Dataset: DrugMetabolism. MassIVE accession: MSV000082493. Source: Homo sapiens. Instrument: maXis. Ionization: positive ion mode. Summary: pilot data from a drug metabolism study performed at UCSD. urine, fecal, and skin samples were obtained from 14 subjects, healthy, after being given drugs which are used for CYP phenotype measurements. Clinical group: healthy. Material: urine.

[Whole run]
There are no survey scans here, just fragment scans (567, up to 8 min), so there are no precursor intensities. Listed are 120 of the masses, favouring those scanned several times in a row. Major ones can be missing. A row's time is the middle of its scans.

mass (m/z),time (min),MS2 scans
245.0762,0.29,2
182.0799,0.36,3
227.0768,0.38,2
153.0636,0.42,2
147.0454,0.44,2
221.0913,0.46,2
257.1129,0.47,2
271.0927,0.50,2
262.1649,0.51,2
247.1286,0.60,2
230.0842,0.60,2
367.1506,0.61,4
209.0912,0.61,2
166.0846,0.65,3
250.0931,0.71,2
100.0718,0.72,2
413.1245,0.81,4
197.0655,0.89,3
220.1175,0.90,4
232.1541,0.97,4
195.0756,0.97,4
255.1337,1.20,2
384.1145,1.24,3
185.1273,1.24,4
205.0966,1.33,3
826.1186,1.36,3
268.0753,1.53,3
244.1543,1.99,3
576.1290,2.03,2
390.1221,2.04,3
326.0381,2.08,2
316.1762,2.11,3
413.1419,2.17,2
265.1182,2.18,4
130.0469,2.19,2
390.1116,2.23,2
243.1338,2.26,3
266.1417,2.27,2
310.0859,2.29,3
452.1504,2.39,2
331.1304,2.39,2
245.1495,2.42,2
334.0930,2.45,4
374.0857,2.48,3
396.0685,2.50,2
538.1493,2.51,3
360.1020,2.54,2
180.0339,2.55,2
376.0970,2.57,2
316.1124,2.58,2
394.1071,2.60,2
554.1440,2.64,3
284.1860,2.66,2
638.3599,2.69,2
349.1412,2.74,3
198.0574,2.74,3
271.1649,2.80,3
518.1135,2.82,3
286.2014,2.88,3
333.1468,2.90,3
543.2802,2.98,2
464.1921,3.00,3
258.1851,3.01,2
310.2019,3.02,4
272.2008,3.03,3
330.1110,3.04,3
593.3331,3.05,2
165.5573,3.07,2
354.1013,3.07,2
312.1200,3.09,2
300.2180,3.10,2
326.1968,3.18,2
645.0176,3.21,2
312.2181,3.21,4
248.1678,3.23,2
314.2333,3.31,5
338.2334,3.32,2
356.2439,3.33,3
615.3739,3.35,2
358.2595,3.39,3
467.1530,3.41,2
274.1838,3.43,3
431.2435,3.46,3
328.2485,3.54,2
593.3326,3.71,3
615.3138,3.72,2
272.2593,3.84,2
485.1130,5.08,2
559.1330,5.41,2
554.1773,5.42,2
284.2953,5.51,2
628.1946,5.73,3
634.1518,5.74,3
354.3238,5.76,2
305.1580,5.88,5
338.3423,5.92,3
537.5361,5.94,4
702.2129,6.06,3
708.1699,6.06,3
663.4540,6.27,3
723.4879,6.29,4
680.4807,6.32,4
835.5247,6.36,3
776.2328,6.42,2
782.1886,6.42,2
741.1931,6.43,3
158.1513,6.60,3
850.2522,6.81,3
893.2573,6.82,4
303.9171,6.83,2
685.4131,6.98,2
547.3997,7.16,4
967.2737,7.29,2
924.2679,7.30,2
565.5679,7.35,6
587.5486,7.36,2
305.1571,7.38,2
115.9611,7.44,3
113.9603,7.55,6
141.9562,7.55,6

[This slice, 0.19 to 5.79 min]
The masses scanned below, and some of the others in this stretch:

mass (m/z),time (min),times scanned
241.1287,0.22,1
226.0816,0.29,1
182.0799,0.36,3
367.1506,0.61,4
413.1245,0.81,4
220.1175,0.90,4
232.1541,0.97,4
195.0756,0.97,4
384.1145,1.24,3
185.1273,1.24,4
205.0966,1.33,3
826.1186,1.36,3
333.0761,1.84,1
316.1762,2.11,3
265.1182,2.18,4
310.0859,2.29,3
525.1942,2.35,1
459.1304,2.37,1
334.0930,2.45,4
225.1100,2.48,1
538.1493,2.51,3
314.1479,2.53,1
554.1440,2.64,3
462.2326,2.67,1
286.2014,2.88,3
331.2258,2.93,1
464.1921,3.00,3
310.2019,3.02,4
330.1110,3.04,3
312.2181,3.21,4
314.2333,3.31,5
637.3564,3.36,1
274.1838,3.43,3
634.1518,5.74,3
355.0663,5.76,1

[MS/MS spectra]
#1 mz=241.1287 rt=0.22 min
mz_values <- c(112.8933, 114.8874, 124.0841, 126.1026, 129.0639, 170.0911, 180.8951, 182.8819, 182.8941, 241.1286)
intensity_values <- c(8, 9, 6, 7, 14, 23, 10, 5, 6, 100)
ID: Tentative composition C10H17N4O3+. This scan alone may not settle the call.

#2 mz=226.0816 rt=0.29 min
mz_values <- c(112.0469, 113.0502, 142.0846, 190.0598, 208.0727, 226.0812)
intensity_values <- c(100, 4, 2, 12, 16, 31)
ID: Ion formula C9H12N3O4+; adduct and structure open. This scan alone may not settle the call.

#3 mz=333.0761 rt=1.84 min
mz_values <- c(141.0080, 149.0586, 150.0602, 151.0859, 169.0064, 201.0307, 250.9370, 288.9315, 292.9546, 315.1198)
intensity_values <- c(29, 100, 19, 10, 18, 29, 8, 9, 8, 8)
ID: Precursor loses C5H8O4 to 201.0307.

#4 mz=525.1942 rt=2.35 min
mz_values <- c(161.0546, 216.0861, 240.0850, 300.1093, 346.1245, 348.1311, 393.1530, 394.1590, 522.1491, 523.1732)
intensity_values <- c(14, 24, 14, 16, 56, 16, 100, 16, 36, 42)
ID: Tentative composition C21H29N6O10+. This scan alone may not settle the call. Confidence 0.72.
Structure candidates for C21H28N6O10 [M+H]+, most likely first: COC(=O)NC(C(=O)OC)C(O)Cc1c(C)nc2n(C)c3c(ncn3C3OC(CO)C(O)C3O)c(=O)n12 (0.25); COC(=O)NC(CCc1c(CO)nc2n(C)c3c(ncn3C3OC(CO)C(O)C3O)c(=O)n12)C(=O)OC (in silico) (0.04); not listed (0.71)

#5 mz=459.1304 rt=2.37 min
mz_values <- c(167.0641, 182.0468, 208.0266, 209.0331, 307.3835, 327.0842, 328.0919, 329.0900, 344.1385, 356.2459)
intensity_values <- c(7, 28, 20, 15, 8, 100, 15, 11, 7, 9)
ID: [M+H]+ of C16H22N6O8S; best candidate, uncertain: CSc1nc(NC(=O)NC(C(=O)O)C(C)O)c2ncn(C3OC(CO)C(O)C3O)c2n1. Confidence 0.54.
Structure candidates for C16H22N6O8S [M+H]+, most likely first: CSc1nc(NC(=O)NC(C(=O)O)C(C)O)c2ncn(C3OC(CO)C(O)C3O)c2n1 (0.54); not listed (0.46)
Annotated peaks: 344.1385 C13H22N5O4S+

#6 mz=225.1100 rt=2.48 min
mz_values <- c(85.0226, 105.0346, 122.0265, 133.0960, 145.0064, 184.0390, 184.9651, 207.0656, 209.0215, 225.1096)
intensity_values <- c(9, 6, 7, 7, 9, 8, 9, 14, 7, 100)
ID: Tentative composition C12H17O4+. This scan alone may not settle the call.

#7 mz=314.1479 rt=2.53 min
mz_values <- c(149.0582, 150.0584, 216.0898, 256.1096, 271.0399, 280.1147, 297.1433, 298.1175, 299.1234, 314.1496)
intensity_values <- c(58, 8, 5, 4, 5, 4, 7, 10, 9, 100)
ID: Tentative composition C19H21O4+. The selected precursor is its M+1 isotope peak. Confidence 0.80.

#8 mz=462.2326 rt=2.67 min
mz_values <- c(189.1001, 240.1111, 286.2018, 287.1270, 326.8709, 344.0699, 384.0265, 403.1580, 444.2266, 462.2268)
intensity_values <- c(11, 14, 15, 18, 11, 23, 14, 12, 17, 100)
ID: Precursor loses C3H9N to 403.1580, C6H8O6 to 286.2018.

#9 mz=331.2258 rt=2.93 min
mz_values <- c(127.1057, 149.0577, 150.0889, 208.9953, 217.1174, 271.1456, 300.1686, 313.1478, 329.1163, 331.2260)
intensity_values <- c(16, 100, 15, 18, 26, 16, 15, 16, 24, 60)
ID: Tentative composition C21H31O3+. This scan alone may not settle the call.

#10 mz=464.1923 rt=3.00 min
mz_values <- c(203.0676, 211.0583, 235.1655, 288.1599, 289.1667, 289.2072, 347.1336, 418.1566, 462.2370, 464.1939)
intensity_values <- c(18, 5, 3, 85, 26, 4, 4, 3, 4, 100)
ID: C23H30NO9+; most likely C23H29NO9 as [M+H]+. No structure assigned. Confidence 0.89. Class: Organooxygen compounds.
Structure candidates for C23H29NO9 [M+H]+, most likely first: COc1cc(C=CC=CC(=O)N2CCCCC2)ccc1OC1OC(C(=O)O)C(O)C(O)C1O (in silico) (0.20); not listed (0.80)
Annotated peaks: 203.0676 C12H11O3+; 211.0583 C10H11O5+; 288.1599 C17H22NO3+; 347.1336 C15H23O9+; 464.1939 precursor

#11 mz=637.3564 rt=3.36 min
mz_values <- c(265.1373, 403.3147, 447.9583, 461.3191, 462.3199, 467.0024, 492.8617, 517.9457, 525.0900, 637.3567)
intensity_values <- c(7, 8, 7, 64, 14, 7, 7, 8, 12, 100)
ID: Ion formula C32H54NaO11+; adduct and structure open. Another ion of the same compound would help confirm this.

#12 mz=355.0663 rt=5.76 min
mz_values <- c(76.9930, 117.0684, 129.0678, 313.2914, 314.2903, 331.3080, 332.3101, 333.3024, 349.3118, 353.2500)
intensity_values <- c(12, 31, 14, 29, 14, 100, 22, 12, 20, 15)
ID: No annotation.

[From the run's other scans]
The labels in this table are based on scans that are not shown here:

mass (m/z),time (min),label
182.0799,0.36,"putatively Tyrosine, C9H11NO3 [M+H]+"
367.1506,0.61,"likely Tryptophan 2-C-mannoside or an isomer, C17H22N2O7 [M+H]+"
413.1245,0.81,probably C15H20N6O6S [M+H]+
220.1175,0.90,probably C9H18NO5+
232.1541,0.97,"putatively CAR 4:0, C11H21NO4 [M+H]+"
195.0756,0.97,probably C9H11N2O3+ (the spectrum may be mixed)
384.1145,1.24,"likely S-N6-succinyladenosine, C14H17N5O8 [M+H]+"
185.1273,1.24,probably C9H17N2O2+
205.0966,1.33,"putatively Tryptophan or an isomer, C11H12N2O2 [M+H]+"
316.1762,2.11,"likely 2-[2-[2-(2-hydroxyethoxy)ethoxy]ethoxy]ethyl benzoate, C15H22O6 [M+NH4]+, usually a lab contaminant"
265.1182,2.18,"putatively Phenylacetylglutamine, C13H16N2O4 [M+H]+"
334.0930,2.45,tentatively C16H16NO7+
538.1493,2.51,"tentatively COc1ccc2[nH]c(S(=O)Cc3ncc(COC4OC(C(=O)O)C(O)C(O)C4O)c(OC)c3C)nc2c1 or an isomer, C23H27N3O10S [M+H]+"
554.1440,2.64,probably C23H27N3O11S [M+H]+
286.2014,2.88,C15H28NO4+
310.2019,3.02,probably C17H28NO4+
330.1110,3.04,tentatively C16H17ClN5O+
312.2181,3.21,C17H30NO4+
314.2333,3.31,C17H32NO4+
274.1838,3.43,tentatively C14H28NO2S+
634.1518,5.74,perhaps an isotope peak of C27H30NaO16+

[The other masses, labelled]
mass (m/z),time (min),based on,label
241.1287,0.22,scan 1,tentatively C10H17N4O3+
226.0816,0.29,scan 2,probably C9H12N3O4+
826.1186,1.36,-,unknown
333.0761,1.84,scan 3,unknown
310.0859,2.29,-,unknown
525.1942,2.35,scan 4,tentatively C21H29N6O10+
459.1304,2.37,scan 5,"tentatively CSc1nc(NC(=O)NC(C(=O)O)C(C)O)c2ncn(C3OC(CO)C(O)C3O)c2n1, C16H22N6O8S [M+H]+"
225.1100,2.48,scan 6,tentatively C12H17O4+
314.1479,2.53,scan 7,perhaps an isotope peak of C19H21O4+
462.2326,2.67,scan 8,unknown
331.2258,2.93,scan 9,tentatively C21H31O3+
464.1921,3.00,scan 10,probably C23H29NO9 [M+H]+
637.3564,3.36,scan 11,probably C32H54NaO11+
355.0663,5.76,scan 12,unknown